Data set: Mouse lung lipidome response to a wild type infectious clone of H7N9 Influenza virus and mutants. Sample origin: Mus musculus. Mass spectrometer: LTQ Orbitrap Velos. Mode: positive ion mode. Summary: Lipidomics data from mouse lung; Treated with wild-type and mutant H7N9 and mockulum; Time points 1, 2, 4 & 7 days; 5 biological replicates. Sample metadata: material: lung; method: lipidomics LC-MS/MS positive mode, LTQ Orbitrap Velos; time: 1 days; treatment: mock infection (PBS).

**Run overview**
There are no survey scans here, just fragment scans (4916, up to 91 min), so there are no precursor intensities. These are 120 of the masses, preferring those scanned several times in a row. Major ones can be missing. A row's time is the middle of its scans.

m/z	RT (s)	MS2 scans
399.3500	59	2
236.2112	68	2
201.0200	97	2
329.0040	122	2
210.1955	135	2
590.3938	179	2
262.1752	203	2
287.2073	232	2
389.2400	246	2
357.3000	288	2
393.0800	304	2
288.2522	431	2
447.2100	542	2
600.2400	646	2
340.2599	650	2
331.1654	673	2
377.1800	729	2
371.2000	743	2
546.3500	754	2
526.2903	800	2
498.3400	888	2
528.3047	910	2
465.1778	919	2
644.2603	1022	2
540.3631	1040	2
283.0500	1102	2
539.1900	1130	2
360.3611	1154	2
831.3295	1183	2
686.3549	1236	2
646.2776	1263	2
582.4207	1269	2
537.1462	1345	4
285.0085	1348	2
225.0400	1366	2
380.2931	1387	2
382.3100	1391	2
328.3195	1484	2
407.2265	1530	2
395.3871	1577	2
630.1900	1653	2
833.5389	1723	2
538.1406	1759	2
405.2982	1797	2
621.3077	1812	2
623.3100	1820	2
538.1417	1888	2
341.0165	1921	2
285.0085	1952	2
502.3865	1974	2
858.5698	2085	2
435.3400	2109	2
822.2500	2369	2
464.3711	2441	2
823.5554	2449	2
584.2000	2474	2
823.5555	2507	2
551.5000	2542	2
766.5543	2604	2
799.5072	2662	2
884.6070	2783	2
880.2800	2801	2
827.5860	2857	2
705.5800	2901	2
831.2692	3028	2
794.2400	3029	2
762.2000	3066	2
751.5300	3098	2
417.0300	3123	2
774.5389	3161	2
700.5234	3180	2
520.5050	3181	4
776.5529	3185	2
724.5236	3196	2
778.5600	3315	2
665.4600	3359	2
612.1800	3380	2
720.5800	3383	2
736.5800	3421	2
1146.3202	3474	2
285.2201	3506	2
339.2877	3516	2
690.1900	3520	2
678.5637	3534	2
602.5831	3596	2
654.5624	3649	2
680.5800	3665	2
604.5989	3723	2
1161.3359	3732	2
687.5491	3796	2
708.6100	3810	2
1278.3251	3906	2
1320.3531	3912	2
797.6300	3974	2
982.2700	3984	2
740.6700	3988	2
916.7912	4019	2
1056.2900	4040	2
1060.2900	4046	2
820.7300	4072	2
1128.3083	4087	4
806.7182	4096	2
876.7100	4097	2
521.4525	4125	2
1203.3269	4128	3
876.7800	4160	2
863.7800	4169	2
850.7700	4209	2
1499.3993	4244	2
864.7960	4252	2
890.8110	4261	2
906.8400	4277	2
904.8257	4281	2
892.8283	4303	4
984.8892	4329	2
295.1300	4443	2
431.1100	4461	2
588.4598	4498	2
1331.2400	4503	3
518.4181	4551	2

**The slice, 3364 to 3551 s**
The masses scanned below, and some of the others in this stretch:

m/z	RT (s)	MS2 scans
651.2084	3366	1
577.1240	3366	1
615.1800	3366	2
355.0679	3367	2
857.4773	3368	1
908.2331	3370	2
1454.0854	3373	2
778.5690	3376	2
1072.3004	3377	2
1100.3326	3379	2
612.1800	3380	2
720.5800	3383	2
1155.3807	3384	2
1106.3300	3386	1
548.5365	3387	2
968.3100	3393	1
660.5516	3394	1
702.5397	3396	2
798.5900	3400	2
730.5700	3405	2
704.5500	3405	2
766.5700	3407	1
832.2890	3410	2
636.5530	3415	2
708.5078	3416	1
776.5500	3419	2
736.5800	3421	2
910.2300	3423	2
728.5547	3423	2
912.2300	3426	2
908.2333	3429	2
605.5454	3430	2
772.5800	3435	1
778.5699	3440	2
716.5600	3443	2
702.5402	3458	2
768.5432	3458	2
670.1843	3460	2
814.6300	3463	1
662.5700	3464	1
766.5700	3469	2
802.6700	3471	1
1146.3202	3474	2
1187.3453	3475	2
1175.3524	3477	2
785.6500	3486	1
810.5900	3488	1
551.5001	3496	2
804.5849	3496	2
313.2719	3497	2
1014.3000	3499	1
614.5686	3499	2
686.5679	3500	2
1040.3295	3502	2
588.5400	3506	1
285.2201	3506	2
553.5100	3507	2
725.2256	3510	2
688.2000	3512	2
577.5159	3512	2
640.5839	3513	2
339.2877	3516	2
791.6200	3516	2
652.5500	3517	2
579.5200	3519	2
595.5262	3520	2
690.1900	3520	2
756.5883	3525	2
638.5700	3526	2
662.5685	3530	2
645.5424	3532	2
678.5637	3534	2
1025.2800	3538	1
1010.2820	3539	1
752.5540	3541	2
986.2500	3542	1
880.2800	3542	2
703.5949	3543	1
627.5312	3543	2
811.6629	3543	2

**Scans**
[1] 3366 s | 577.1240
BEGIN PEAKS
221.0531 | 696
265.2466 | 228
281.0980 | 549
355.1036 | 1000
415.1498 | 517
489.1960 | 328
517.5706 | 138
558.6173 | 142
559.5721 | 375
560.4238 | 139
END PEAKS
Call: Likely siloxane background ion. A better scan would help confirm this. (p = 0.93)

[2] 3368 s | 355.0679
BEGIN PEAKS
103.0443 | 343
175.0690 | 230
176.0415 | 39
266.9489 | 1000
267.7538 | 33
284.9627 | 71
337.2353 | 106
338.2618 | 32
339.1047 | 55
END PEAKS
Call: Likely siloxane background ion. A better scan would help confirm this. (p = 0.93)

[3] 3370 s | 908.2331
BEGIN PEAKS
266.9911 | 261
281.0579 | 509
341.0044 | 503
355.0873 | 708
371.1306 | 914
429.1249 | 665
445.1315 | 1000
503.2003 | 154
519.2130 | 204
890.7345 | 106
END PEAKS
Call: Likely siloxane background ion. A better scan would help confirm this. (p = 0.93)

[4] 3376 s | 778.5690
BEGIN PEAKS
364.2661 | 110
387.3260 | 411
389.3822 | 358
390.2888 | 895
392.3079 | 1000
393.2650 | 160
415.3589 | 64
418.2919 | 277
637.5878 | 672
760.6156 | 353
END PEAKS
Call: Ion formula probably C45H81NO7P+. A better scan would help confirm this. (p = 0.69).
Peak assignments:
  387.3260 C26H43O2+
  393.2650 C26H35NO2+•
  418.2919 C25H40NO4+
  637.5878 C44H77O2+ (loss of CH4NO5P)

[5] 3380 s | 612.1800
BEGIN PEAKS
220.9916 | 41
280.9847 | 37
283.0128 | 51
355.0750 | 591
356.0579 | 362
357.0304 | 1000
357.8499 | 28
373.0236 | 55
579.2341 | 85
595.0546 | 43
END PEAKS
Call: Likely siloxane background ion. (p = 0.95)

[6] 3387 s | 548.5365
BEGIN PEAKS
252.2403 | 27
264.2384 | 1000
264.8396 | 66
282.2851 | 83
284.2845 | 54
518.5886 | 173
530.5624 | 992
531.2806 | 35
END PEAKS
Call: Composition C36H70NO2+; not identified further. A better scan would help confirm this. Some main peaks are unassigned, so the spectrum may be mixed.

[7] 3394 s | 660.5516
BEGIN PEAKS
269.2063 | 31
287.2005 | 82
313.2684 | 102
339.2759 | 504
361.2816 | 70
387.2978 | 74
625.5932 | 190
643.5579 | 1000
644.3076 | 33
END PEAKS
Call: Ion formula probably C41H74NO5+. A better scan would help confirm this.

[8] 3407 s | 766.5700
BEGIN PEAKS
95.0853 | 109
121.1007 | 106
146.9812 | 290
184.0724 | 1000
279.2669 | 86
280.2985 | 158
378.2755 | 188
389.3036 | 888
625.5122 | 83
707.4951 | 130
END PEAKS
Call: Composition C44H81NO7P+; not identified further. (p = 0.99). Class: Glycerophospholipids.
Peak assignments:
  95.0853 C7H11+
  121.1007 C9H13+
  184.0724 C5H15NO4P+
  279.2669 C19H35O+
  280.2985 C19H38N+
  378.2755 C19H41NO4P+
  389.3036 C25H41O3+
  625.5122 C34H74O7P+ (loss of C10H7N)
  707.4951 C41H72O7P+ (loss of C3H9N)

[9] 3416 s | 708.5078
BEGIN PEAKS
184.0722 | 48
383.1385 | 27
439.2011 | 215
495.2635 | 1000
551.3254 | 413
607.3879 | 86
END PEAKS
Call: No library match. Formula candidates: C44H71NO4P+ 0.12.

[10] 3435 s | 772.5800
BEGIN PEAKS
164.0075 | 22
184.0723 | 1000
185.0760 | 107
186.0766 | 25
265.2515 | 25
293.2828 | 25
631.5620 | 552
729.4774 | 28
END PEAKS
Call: Composition C43H83NO8P+; not identified further. (p = 1.00). Class: Glycerophospholipids.
Peak assignments:
  184.0723 C5H15NO4P+
  631.5620 C41H75O4+ (loss of C2H8NO4P)

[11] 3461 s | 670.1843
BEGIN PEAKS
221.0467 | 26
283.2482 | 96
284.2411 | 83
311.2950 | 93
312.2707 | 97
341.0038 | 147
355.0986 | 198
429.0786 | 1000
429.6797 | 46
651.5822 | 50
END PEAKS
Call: Likely siloxane background ion. A better scan would help confirm this. (p = 0.93)

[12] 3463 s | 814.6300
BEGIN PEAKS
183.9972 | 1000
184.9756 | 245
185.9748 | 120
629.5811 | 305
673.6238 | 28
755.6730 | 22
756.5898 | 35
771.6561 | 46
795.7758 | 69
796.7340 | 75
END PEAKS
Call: Ion formula probably C46H89NO8P+. A better scan would help confirm this. Some main peaks are unassigned, so the spectrum may be mixed.

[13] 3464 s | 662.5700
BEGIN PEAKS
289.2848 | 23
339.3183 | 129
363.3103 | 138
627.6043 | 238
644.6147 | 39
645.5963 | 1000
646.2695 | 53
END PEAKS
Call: Ion formula probably C41H76NO5+. A better scan would help confirm this. Some main peaks are unassigned, so the spectrum may be mixed.

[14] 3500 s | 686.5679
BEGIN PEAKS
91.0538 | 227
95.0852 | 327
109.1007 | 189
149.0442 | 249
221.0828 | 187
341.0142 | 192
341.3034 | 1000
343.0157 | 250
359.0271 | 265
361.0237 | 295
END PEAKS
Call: C43H72O5, [M+NH4]+: DG 18:0_22:6 or an isomer (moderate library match). Chain lengths come from the fragments; sn-positions and double-bond positions are open.
Peak assignments:
  91.0538 C7H7+
  95.0852 C7H11+
  109.1007 C8H13+
  149.0442 C5H9O5+
  221.0828 C15H11NO+•
  341.3034 C21H41O3+

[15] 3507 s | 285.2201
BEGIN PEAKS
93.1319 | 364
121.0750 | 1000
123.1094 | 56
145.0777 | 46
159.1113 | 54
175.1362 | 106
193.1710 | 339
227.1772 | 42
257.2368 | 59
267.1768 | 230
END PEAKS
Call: Composition C20H29O+; not identified further. A better scan would help confirm this. Some main peaks are unassigned, so the spectrum may be mixed.

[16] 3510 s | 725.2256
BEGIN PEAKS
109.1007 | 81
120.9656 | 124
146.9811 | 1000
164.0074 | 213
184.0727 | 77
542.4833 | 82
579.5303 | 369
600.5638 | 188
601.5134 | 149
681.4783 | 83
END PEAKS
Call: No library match. Formula: undetermined. Fragments with one fitting formula: 109.1007 C8H13+.

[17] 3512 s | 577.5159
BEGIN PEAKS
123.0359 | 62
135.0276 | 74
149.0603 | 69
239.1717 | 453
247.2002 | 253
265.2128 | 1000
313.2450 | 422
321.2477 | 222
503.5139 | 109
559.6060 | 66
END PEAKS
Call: Composition C37H69O4+; not identified further. A better scan would help confirm this. Some main peaks are unassigned, so the spectrum may be mixed.

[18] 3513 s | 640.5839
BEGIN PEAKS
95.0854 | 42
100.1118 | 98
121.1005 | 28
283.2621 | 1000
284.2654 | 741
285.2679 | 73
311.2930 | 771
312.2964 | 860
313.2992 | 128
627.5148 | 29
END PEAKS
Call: Ion formula probably C39H78NO5+.
Peak assignments:
  95.0854 C7H11+
  283.2621 C18H35O2+
  311.2930 C20H39O2+

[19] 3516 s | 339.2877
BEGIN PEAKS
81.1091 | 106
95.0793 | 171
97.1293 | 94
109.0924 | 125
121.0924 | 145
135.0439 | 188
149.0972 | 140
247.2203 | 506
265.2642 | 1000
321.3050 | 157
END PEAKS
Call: Composition C21H39O3+; not identified further. A better scan would help confirm this. Some main peaks are unassigned, so the spectrum may be mixed.

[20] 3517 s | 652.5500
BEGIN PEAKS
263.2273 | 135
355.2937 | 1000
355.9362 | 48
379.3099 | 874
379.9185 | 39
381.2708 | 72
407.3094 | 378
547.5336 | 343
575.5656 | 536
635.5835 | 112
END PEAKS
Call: Ion formula probably C39H74NO6+. A better scan would help confirm this.

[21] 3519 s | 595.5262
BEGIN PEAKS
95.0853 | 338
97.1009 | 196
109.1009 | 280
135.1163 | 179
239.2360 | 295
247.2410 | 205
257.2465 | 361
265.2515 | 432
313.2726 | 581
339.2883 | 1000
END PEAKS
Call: Likely formula C37H70O5 ([M+H]+, ion C37H71O5+). (p = 1.00). Class: Glycerolipids.
Peak assignments:
  95.0853 C7H11+
  97.1009 C7H13+
  109.1009 C8H13+
  135.1163 C10H15+
  239.2360 C16H31O+
  247.2410 C18H31+
  257.2465 C16H33O2+
  265.2515 C18H33O+
  313.2726 C19H37O3+
  339.2883 C21H39O3+

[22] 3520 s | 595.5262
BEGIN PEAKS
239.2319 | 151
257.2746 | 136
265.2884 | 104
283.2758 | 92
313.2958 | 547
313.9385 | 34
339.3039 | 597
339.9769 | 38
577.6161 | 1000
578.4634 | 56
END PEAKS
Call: Composition C37H71O5+; not identified further. A better scan would help confirm this. Some main peaks are unassigned, so the spectrum may be mixed.

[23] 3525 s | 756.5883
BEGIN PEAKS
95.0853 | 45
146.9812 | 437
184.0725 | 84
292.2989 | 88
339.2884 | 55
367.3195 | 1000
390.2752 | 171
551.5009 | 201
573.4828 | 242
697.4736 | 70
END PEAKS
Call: Composition C43H83NO7P+; not identified further. (p = 0.99). Class: Glycerophospholipids.
Peak assignments:
  95.0853 C7H11+
  184.0725 C5H15NO4P+
  292.2989 C20H38N+
  339.2884 C21H39O3+
  367.3195 C23H43O3+
  390.2752 C20H41NO4P+
  551.5009 C35H67O4+
  573.4828 C37H65O4+

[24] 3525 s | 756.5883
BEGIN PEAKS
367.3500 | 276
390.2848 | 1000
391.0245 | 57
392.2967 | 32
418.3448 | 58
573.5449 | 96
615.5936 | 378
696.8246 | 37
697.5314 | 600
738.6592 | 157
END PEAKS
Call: Composition C43H83NO7P+; not identified further. A better scan would help confirm this.

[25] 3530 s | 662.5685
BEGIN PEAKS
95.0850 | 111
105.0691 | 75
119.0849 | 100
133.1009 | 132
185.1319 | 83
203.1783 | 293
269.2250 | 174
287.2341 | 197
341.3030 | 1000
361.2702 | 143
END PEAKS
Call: Level 3: C41H72O5 | [M+NH4]+ | DG 18:0_20:4 or isomer. Belongs to diacylglycerol.
Peak assignments:
  95.0850 C7H11+
  105.0691 C8H9+
  119.0849 C9H11+
  133.1009 C10H13+
  185.1319 C14H17+
  203.1783 C15H23+
  269.2250 C20H29+
  341.3030 C21H41O3+

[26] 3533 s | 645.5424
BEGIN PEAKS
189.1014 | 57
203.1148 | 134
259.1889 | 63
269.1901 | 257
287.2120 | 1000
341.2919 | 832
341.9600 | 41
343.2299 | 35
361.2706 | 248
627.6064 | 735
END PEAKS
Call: Elutes with scan 25, and the two masses fit one molecule, C41H72O5, as [M+NH4]+ there and [M+H]+ here. That would make the ion C41H73O5+.

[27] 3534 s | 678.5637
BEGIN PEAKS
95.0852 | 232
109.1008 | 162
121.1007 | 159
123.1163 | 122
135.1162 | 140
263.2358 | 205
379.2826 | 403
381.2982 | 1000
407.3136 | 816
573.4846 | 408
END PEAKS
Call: Ion formula probably C41H76NO6+.
Peak assignments:
  95.0852 C7H11+
  109.1008 C8H13+
  121.1007 C9H13+
  123.1163 C9H15+
  135.1162 C10H15+
  263.2358 C18H31O+
  379.2826 C23H39O4+
  381.2982 C23H41O4+
  407.3136 C25H43O4+
  573.4846 C37H65O4+ (loss of C4H11NO2)

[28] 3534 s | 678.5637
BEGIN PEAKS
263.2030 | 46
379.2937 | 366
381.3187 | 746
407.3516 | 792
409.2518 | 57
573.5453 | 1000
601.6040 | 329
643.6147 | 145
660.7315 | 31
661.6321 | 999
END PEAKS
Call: Composition C41H76NO6+; not identified further. A better scan would help confirm this.

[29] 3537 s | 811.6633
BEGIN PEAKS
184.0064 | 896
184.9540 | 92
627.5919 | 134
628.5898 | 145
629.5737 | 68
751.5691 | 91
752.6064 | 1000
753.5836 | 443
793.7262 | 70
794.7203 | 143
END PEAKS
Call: Probably SM 42:3;O2, C47H91N2O6P, as [M+H]+. Another ion of the same compound would help confirm this. (p = 0.85).
Peak assignments:
  752.6064 C45H85O6P+•

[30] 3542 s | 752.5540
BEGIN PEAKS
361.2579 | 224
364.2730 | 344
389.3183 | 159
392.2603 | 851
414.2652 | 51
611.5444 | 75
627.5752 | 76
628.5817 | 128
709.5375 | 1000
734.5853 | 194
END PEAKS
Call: A weak lead: PE O-38:5, C43H78NO7P, [M+H]+. (p = 0.59).
Peak assignments:
  709.5375 C41H76NO6P+•

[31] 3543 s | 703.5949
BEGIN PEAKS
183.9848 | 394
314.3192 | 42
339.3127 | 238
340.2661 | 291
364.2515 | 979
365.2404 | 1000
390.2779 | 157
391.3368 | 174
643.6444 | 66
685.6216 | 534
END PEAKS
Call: Ion formula probably C43H79N2O5+. Another ion of the same compound would help confirm this.

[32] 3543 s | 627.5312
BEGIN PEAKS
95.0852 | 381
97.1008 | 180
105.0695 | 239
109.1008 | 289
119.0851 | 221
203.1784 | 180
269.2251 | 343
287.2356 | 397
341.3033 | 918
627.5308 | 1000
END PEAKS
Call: Ion formula probably C41H71O4+.
Peak assignments:
  95.0852 C7H11+
  97.1008 C7H13+
  105.0695 C8H9+
  109.1008 C8H13+
  119.0851 C9H11+
  203.1784 C15H23+
  269.2251 C20H29+
  287.2356 C20H31O+
  341.3033 C21H41O3+
  627.5308 C41H71O4+ (precursor)

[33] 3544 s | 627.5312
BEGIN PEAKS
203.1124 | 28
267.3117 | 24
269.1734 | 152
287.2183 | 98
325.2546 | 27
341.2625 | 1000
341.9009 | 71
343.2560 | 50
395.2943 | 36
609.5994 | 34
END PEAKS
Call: Composition C41H71O4+; not identified further. A better scan would help confirm this. Some main peaks are unassigned, so the spectrum may be mixed.

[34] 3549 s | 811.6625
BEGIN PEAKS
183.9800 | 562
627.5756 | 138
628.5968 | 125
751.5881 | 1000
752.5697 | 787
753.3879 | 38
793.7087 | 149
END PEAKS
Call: Ion formula probably C47H92N2O6P+. Another ion of the same compound would help confirm this.

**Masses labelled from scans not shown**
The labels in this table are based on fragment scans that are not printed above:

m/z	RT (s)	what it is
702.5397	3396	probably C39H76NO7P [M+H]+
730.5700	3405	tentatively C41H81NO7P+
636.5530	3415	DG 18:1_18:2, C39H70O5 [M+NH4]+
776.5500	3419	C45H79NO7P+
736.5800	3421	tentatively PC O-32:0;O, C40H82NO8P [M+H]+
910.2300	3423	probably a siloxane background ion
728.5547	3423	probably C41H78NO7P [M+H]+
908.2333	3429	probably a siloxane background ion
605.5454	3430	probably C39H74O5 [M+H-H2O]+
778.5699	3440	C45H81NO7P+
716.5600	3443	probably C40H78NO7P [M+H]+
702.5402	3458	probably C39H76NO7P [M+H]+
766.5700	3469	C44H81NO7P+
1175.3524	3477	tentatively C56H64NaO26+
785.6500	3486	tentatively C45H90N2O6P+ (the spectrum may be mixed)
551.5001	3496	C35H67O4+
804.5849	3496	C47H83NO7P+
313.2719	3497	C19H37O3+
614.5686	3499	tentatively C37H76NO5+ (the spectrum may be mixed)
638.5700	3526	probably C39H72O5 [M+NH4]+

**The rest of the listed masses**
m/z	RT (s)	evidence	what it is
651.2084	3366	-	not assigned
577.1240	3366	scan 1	probably a siloxane background ion
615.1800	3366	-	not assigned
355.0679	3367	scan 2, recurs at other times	probably a siloxane background ion (perhaps background, or a peak's tail)
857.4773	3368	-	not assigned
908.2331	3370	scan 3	probably a siloxane background ion
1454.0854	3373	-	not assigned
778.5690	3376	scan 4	tentatively C45H81NO7P+
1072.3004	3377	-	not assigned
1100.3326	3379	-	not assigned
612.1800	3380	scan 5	probably a siloxane background ion
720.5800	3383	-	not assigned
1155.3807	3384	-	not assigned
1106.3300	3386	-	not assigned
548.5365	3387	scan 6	probably C36H70NO2+ (the spectrum may be mixed)
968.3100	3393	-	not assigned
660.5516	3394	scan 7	tentatively C41H74NO5+
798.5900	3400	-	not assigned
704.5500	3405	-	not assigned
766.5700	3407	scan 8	C44H81NO7P+
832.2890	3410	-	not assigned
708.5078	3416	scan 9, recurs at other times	not assigned (perhaps background, or a peak's tail)
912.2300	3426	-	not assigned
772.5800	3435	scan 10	C43H83NO8P+
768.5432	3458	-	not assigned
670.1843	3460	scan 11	probably a siloxane background ion
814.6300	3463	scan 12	tentatively C46H89NO8P+ (the spectrum may be mixed)
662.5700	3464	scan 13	tentatively C41H76NO5+ (the spectrum may be mixed)
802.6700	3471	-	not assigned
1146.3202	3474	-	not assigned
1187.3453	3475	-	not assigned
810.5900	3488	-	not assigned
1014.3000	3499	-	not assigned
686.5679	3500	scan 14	tentatively DG 18:0_22:6 or an isomer, C43H72O5 [M+NH4]+
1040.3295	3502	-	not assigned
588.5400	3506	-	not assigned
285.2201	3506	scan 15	probably C20H29O+ (the spectrum may be mixed)
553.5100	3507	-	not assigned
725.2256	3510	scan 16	not assigned
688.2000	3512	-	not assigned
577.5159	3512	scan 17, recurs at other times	probably C37H69O4+ (the spectrum may be mixed) (perhaps background, or a peak's tail)
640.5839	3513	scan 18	tentatively C39H78NO5+
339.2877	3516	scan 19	probably C21H39O3+ (the spectrum may be mixed)
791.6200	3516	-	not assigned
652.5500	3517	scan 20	tentatively C39H74NO6+
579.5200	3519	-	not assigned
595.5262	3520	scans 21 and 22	probably C37H70O5 [M+H]+
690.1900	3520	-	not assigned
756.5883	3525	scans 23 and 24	C43H83NO7P+
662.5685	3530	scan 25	tentatively DG 18:0_20:4 or an isomer, C41H72O5 [M+NH4]+
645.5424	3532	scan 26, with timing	probably [M+H]+ of the molecule that gives 662.5685 (tentatively DG 18:0_20:4 or an isomer)
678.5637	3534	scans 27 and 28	tentatively C41H76NO6+
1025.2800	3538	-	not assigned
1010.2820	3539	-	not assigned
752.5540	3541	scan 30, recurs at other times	tentatively PE O-38:5, C43H78NO7P [M+H]+ (perhaps background, or a peak's tail)
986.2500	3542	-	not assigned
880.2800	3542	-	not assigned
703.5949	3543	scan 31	tentatively C43H79N2O5+
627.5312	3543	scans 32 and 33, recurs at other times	tentatively C41H71O4+ (perhaps background, or a peak's tail)
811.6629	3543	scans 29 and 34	likely SM 42:3;O2, C47H91N2O6P [M+H]+

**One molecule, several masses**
- At 3530 s, 2 masses probably come from one molecule, tentatively DG 18:0_20:4 or an isomer (C41H72O5): 662.5685 [M+NH4]+ and 645.5424 [M+H]+.